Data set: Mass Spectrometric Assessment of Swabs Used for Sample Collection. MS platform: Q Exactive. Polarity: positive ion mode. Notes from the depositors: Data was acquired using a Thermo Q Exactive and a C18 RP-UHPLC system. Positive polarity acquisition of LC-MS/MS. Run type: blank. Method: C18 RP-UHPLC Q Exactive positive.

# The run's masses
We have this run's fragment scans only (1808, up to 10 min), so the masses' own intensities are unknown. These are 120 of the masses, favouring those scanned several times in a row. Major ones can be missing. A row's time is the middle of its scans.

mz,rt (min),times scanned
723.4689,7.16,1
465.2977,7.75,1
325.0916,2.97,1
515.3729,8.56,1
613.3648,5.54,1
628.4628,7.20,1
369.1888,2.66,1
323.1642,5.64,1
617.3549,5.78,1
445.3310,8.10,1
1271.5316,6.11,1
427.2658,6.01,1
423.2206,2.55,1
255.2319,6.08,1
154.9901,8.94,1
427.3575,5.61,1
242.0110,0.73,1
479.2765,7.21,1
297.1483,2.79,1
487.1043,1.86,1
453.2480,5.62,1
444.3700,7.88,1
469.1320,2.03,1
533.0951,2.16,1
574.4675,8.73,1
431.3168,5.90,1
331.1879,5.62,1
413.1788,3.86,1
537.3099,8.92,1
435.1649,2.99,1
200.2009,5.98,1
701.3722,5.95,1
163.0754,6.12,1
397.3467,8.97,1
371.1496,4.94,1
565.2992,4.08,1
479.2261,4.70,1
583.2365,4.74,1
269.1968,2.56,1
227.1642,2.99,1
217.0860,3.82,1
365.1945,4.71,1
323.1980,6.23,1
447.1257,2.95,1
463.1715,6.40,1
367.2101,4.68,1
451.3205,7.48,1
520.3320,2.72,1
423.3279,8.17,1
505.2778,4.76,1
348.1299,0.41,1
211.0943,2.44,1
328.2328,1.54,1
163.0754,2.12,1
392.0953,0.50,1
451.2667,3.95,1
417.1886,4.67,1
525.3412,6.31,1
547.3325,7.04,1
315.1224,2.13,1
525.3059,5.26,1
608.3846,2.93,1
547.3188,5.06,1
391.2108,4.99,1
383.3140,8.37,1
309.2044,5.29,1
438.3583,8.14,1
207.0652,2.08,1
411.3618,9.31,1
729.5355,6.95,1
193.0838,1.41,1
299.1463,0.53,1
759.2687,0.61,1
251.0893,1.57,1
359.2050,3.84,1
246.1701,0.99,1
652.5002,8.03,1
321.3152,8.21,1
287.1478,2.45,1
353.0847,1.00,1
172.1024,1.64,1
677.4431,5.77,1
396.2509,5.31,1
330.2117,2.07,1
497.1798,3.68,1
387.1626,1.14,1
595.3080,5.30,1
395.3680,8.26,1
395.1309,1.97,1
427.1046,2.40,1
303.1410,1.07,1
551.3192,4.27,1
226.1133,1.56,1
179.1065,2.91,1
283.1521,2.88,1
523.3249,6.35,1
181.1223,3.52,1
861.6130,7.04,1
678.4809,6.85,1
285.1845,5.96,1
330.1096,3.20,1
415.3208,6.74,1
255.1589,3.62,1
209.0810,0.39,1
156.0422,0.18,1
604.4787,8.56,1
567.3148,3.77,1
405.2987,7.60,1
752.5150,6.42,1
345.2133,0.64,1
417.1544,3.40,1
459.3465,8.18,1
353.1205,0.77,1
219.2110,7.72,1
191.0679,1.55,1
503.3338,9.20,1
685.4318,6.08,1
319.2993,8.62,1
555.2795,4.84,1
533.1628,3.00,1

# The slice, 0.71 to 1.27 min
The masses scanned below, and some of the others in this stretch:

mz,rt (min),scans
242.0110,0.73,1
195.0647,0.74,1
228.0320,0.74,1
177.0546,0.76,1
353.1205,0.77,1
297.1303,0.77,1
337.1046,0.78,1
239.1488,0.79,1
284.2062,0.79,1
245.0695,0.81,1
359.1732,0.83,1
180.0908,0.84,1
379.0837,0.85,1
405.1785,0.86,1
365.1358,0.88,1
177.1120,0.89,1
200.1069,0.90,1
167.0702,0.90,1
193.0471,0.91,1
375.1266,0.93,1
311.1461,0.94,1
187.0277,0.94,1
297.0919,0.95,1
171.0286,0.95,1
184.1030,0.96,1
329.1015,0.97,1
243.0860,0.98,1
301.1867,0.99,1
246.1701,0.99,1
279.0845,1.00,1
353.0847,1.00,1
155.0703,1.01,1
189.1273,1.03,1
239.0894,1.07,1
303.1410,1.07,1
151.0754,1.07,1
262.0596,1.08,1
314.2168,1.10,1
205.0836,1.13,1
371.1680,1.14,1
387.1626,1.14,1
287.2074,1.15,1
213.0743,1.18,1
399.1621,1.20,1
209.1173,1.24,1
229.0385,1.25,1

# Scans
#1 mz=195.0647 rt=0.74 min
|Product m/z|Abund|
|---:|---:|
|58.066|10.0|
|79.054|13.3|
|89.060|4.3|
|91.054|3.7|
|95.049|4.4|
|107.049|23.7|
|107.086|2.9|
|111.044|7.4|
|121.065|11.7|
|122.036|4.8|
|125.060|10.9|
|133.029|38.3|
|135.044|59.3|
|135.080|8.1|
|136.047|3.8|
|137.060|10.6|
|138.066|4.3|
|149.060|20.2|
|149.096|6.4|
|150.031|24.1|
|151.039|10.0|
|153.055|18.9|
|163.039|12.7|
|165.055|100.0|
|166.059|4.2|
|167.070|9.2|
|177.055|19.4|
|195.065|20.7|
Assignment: Composition C10H11O4+; not identified further.
Assigned peaks:
- 79.054 C6H7+
- 95.049 C6H7O+
- 107.049 C7H7O+ loss of C3H4O3
- 111.044 C6H7O2+ loss of C4H4O2
- 121.065 C8H9O+ loss of C2H2O3
- 125.060 C7H9O2+ loss of C3H2O2
- 133.029 C8H5O2+ loss of C2H6O2
- 135.044 C8H7O2+ loss of C2H4O2
- 137.060 C8H9O2+ loss of C2H2O2
- 149.060 C9H9O2+ loss of CH2O2
- 150.031 C8H6O3+•
- 151.039 C8H7O3+ loss of C2H4O
- 153.055 C8H9O3+ loss of C2H2O
- 163.039 C9H7O3+ loss of CH4O
- 165.055 C9H9O3+ loss of CH2O
- 167.070 C9H11O3+ loss of CO
- 177.055 C10H9O3+ loss of H2O
- 195.065 C10H11O4+ (precursor)

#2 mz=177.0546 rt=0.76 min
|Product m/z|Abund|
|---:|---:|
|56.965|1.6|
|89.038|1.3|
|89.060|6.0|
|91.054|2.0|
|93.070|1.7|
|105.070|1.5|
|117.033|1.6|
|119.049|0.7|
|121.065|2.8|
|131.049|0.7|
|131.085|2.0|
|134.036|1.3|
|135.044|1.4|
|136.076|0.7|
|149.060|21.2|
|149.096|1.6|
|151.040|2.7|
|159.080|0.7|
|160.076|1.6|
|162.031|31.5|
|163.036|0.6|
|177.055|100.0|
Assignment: Composition C10H9O3+; not identified further.
Assigned peaks:
- 89.038 C7H5+ loss of C3H4O3
- 91.054 C7H7+ loss of C3H2O3
- 93.070 C7H9+ loss of C3O3
- 105.070 C8H9+ loss of C2O3
- 117.033 C8H5O+ loss of C2H4O2
- 121.065 C8H9O+ loss of C2O2
- 135.044 C8H7O2+ loss of C2H2O
- 149.060 C9H9O2+ loss of CO
- 151.040 C8H7O3+ loss of C2H2
- 162.031 C9H6O3+•
- 177.055 C10H9O3+ (precursor)

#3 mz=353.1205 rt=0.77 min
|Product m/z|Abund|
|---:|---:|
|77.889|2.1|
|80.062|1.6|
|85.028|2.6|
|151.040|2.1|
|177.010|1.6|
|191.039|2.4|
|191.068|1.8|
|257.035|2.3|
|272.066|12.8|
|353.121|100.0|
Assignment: Losses from the precursor: C6H10O5 to 191.068. Small ions: 85.028 C4H5O2+.

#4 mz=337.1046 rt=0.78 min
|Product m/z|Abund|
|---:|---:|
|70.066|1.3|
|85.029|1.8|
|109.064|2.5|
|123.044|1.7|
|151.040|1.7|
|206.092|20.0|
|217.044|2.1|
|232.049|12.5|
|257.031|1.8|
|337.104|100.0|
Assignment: Best ion formula, uncertain: C18H18NaO5+. Another ion of the same compound would help confirm this.

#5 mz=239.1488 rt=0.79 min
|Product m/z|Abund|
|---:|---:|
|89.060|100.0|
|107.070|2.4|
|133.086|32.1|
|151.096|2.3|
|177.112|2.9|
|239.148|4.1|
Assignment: Composition C10H23O6+; not identified further. Possibly formed in the source.
Assigned peaks:
- 89.060 C4H9O2+
- 133.086 C6H13O3+
- 239.148 C10H23O6+ (precursor)

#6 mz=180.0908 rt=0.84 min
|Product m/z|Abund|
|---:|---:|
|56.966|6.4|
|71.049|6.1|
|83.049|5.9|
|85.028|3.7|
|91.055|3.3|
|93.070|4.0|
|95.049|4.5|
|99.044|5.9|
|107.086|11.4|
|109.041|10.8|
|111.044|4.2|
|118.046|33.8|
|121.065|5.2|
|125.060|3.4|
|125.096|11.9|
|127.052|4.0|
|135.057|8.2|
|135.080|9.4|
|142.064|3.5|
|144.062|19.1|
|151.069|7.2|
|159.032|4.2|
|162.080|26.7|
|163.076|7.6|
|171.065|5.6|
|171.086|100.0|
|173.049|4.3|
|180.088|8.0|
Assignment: Losses from the precursor: H2O to 162.080. Small ions: 135.080 C9H11O+, 121.065 C8H9O+, 107.086 C8H11+, 71.049 C4H7O+.

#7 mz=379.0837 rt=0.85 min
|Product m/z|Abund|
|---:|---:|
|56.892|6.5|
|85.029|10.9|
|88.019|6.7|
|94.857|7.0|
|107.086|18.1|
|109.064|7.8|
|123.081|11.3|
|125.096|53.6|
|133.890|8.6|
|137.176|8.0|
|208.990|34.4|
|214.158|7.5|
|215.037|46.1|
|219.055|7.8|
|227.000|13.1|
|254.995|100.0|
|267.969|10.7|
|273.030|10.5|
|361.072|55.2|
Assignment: Small ions: 123.081 C8H11O+, 107.086 C8H11+, 85.029 C4H5O2+.

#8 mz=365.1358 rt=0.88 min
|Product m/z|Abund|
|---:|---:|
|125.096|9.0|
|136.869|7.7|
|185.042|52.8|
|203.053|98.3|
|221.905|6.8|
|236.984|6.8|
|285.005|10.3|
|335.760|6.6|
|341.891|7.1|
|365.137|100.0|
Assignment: Candidate ion formulas, none certain: C18H25N2O2S2+, score 0.11.

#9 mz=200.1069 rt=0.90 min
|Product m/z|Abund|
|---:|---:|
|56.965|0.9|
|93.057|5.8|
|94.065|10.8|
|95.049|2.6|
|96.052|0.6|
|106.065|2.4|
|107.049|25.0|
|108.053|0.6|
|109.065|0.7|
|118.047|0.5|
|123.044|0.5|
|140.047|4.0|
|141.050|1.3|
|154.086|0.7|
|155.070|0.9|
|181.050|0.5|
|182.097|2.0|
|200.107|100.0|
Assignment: Ion C13H14NO+, likely [M+H]+ of C13H13NO; structure open.
Assigned peaks:
- 93.057 C6H7N+•
- 94.065 C6H8N+
- 95.049 C6H7O+
- 106.065 C7H8N+ loss of C6H6O
- 107.049 C7H7O+ loss of C6H7N
- 182.097 C13H12N+ loss of H2O
- 200.107 C13H14NO+ (precursor)

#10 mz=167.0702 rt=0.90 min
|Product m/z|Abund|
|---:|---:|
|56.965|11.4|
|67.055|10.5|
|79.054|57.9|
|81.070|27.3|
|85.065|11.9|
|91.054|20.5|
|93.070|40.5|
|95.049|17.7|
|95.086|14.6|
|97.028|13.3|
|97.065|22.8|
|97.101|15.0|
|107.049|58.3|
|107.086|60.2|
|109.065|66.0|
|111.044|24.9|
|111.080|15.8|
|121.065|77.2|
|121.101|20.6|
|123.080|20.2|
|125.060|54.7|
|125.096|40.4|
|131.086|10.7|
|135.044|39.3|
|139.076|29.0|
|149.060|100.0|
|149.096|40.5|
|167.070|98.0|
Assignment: Composition C9H11O3+; not identified further.
Assigned peaks:
- 67.055 C5H7+
- 79.054 C6H7+ loss of C3H4O3
- 81.070 C6H9+ loss of C3H2O3
- 85.065 C5H9O+ loss of C4H2O2
- 91.054 C7H7+ loss of C2H4O3
- 93.070 C7H9+ loss of C2H2O3
- 95.049 C6H7O+ loss of C3H4O2
- 95.086 C7H11+ loss of C2O3
- 97.028 C5H5O2+ loss of C4H6O
- 97.065 C6H9O+ loss of C3H2O2
- 107.049 C7H7O+ loss of C2H4O2
- 109.065 C7H9O+ loss of C2H2O2
- 111.044 C6H7O2+ loss of C3H4O
- 111.080 C7H11O+ loss of C2O2
- 121.065 C8H9O+ loss of CH2O2
- 123.080 C8H11O+ loss of CO2
- 125.060 C7H9O2+ loss of C2H2O
- 135.044 C8H7O2+ loss of CH4O
- 139.076 C8H11O2+ loss of CO
- 149.060 C9H9O2+ loss of H2O
- 167.070 C9H11O3+ (precursor)

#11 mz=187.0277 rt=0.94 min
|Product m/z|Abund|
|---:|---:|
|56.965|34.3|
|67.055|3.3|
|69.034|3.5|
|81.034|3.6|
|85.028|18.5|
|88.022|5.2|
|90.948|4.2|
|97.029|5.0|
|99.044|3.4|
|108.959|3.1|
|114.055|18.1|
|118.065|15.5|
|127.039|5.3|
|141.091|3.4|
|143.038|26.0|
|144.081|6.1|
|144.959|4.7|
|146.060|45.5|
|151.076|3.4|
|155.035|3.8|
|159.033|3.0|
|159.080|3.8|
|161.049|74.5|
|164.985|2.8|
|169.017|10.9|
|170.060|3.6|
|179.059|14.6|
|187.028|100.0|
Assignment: Reads as calcium adduct ion (CaC7H10NONa+).

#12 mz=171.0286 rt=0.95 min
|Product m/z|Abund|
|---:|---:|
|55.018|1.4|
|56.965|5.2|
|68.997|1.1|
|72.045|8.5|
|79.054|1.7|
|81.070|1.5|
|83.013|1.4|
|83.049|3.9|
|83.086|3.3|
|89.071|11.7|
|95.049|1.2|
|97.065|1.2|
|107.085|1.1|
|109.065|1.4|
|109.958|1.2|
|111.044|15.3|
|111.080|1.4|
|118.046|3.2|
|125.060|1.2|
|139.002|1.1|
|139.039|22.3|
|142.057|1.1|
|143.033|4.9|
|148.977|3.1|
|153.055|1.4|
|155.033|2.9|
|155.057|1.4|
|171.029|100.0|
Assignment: Ion C7H7O5+, likely [M+H]+ of C7H6O5; structure open.

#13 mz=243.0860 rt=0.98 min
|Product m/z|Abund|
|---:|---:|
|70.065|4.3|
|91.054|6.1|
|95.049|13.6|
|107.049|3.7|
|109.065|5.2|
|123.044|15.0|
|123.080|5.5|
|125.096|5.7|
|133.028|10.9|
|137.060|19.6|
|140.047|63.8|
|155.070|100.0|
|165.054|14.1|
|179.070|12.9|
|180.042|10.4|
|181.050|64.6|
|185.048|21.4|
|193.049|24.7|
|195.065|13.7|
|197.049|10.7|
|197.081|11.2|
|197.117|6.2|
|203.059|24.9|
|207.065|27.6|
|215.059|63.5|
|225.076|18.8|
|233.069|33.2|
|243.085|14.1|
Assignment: Ion C11H15O6+, likely [M+H]+ of C11H14O6; structure open.
Assigned peaks:
- 91.054 C7H7+
- 95.049 C6H7O+
- 109.065 C7H9O+
- 123.044 C7H7O2+
- 123.080 C8H11O+
- 133.028 C8H5O2+
- 137.060 C8H9O2+
- 140.047 C7H8O3+•
- 155.070 C8H11O3+ loss of C3H4O3
- 165.054 C9H9O3+ loss of C2H6O3
- 179.070 C10H11O3+ loss of CH2O2 + H2O
- 180.042 C9H8O4+•
- 181.050 C9H9O4+ loss of C2H6O2
- 193.049 C10H9O4+
- 195.065 C10H11O4+ loss of CH4O2
- 197.081 C10H13O4+ loss of CH2O2
- 207.065 C11H11O4+ loss of 2 H2O
- 225.076 C11H13O5+ loss of H2O
- 243.085 C11H15O6+ (precursor)
Structure candidates for C11H14O6 [M+H]+, most likely first:
- 43% 2,3-dihydroxy-1-(4-hydroxy-3,5-dimethoxyphenyl)propan-1-one, COc1cc(C(=O)C(O)CO)cc(OC)c1O
- 4% COc1cc(C(=O)C(O)CO)cc(CO)c1O
- 53% not listed

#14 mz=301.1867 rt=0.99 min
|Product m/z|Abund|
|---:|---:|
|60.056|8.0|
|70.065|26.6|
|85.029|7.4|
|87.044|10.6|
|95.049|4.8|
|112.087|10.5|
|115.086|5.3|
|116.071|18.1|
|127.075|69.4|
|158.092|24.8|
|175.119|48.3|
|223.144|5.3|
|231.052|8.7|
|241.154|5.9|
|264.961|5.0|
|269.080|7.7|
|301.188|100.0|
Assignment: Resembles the [M+H]+ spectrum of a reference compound (CCCC=CC(=O)NC(CCCNC(=N)N)C(=O)O, m/z 271.1765); the precursor differs by +CH2O. Likely C13H24N4O4, observed as [M+H]+. Treat the relationship as a lead only.
Assigned peaks:
- 70.065 C4H8N+
- 112.087 C5H10N3+
- 115.086 C5H11N2O+
- 116.071 C5H10NO2+
- 127.075 C7H11O2+
- 158.092 C6H12N3O2+
- 175.119 C6H15N4O2+
- 223.144 C12H19N2O2+ loss of CH6N2O2
- 241.154 C12H21N2O3+ loss of CH4N2O
- 301.188 C13H25N4O4+ (precursor)

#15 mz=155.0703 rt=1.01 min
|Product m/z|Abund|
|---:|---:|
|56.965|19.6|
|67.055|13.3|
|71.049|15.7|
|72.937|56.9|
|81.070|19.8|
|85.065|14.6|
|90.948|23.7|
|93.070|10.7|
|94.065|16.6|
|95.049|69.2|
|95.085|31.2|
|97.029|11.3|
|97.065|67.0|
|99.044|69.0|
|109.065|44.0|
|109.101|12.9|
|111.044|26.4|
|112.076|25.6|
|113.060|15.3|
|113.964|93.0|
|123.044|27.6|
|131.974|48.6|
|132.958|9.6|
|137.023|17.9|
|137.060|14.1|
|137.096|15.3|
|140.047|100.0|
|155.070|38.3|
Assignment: Ion C8H11O3+, likely [M+H]+ of C8H10O3; structure open. Likely class: Phenols.
Assigned peaks:
- 67.055 C5H7+ loss of C3H4O3
- 71.049 C4H7O+ loss of C4H4O2
- 81.070 C6H9+ loss of C2H2O3
- 85.065 C5H9O+ loss of C3H2O2
- 93.070 C7H9+ loss of CH2O3
- 95.049 C6H7O+ loss of C2H4O2
- 97.029 C5H5O2+ loss of C3H6O
- 97.065 C6H9O+ loss of C2H2O2
- 99.044 C5H7O2+ loss of C3H4O
- 109.065 C7H9O+ loss of CH2O2
- 111.044 C6H7O2+ loss of C2H4O
- 113.060 C6H9O2+ loss of C2H2O
- 123.044 C7H7O2+ loss of CH4O
- 137.060 C8H9O2+ loss of H2O
- 140.047 C7H8O3+•
- 155.070 C8H11O3+ (precursor)
Structure candidates for C8H10O3 [M+H]+, most likely first:
- 34% Syringol, COc1cccc(OC)c1O
- 6% 2,5-Dimethoxyphenol, COc1ccc(OC)c(O)c1
- 4% 2,4-Dimethoxyphenol, COc1ccc(O)c(OC)c1
- 56% not listed

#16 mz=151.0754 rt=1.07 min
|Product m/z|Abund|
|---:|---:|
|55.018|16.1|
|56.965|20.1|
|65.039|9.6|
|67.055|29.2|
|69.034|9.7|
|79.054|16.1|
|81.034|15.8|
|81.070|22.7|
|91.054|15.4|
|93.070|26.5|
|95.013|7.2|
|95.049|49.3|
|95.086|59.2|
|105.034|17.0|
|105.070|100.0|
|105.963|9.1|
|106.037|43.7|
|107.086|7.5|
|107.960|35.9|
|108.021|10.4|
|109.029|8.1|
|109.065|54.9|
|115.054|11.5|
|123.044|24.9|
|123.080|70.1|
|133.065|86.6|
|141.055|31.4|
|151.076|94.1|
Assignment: Composition C9H11O2+; not identified further.
Assigned peaks:
- 55.018 C3H3O+ loss of C6H8O
- 65.039 C5H5+ loss of C4H6O2
- 67.055 C5H7+ loss of C4H4O2
- 69.034 C4H5O+ loss of C5H6O
- 79.054 C6H7+ loss of C3H4O2
- 81.034 C5H5O+ loss of C4H6O
- 81.070 C6H9+ loss of C3H2O2
- 91.054 C7H7+ loss of C2H4O2
- 93.070 C7H9+ loss of C2H2O2
- 95.013 C5H3O2+ loss of C4H8
- 95.049 C6H7O+ loss of C3H4O
- 95.086 C7H11+ loss of C2O2
- 105.034 C7H5O+ loss of C2H6O
- 105.070 C8H9+ loss of CH2O2
- 107.086 C8H11+ loss of CO2
- 108.021 C6H4O2+•
- 109.029 C6H5O2+ loss of C3H6
- 109.065 C7H9O+ loss of C2H2O
- 115.054 C9H7+ loss of 2 H2O
- 123.044 C7H7O2+ loss of C2H4
- 123.080 C8H11O+ loss of CO
- 133.065 C9H9O+ loss of H2O
- 151.076 C9H11O2+ (precursor)

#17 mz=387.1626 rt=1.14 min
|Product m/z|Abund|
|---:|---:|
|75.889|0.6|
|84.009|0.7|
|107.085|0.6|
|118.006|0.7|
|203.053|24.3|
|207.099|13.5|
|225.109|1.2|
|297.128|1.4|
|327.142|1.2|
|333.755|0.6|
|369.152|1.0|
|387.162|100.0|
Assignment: Ion C16H28NaO9+, likely [M+Na]+ of C16H28O9; structure open.
Assigned peaks:
- 203.053 C6H12NaO6+
- 207.099 C10H16NaO3+
- 225.109 C10H18NaO4+
- 327.142 C14H24NaO7+ loss of C2H4O2
- 369.152 C16H26NaO8+ loss of H2O
- 387.162 C16H28NaO9+ (precursor)

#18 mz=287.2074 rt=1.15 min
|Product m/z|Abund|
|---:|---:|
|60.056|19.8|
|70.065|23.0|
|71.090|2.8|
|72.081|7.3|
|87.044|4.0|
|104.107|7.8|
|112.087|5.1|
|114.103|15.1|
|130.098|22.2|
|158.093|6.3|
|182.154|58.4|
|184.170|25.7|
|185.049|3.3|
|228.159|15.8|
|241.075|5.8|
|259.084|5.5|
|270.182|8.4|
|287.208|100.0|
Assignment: Ion C13H27N4O3+, likely [M+H]+ of C13H26N4O3; structure open.
Assigned peaks:
- 70.065 C4H8N+
- 72.081 C4H10N+
- 87.044 C4H7O2+
- 104.107 C5H14NO+
- 112.087 C5H10N3+
- 114.103 C5H12N3+
- 130.098 C5H12N3O+
- 158.093 C6H12N3O2+
- 182.154 C11H20NO+
- 184.170 C11H22NO+
- 228.159 C12H22NO3+ loss of CH5N3
- 270.182 C13H24N3O3+ loss of NH3
- 287.208 C13H27N4O3+ (precursor)

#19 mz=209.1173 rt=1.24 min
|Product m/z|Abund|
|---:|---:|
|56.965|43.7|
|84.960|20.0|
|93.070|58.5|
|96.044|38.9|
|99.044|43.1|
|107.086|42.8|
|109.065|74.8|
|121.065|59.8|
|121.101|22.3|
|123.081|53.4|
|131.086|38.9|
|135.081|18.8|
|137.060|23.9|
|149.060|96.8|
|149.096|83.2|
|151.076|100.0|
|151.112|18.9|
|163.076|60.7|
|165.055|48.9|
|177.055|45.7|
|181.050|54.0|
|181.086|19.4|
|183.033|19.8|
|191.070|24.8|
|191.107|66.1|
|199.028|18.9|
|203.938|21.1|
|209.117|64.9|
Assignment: Best ion formula, uncertain: C12H17O3+.
Assigned peaks:
- 93.070 C7H9+
- 99.044 C5H7O2+
- 107.086 C8H11+
- 109.065 C7H9O+
- 121.065 C8H9O+ loss of C4H8O2
- 123.081 C8H11O+ loss of C4H6O2
- 131.086 C10H11+ loss of C2H6O3
- 135.081 C9H11O+ loss of C3H6O2
- 137.060 C8H9O2+ loss of C4H8O
- 149.060 C9H9O2+ loss of C3H8O
- 149.096 C10H13O+ loss of C2H4O2
- 151.076 C9H11O2+ loss of C3H6O
- 151.112 C10H15O+ loss of C2H2O2
- 163.076 C10H11O2+ loss of C2H6O
- 165.055 C9H9O3+ loss of C3H8
- 181.086 C10H13O3+ loss of C2H4
- 191.107 C12H15O2+ loss of H2O
- 209.117 C12H17O3+ (precursor)

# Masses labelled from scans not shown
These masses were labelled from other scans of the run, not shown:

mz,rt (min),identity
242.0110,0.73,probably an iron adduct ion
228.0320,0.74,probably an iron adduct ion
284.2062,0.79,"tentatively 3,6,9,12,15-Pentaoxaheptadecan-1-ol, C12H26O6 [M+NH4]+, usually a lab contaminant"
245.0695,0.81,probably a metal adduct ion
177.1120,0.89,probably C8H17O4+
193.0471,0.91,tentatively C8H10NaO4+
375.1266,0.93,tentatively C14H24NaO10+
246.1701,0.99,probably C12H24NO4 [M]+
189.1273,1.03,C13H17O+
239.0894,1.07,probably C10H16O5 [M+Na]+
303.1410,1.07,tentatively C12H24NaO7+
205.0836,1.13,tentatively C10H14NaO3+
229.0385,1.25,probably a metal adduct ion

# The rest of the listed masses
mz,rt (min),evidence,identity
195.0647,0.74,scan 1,C10H11O4+
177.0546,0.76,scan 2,C10H9O3+
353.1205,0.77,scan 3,not assigned
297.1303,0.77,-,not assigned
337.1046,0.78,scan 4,tentatively C18H18NaO5+
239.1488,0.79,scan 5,C10H23O6+
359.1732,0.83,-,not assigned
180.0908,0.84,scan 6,not assigned
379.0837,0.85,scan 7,not assigned
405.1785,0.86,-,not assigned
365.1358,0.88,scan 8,not assigned
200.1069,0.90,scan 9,probably C13H13NO [M+H]+
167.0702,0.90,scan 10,C9H11O3+
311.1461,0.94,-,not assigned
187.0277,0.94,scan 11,probably a calcium adduct ion
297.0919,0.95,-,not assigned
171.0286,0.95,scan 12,probably C7H6O5 [M+H]+
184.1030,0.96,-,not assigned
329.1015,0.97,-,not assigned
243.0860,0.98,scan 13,probably C11H14O6 [M+H]+
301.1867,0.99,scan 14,probably C13H24N4O4 [M+H]+
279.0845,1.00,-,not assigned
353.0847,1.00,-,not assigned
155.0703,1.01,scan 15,probably C8H10O3 [M+H]+
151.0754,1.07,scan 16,C9H11O2+
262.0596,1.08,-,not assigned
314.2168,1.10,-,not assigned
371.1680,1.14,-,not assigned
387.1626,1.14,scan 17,probably C16H28O9 [M+Na]+
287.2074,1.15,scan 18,probably C13H26N4O3 [M+H]+
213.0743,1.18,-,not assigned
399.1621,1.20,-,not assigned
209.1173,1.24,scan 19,tentatively C12H17O3+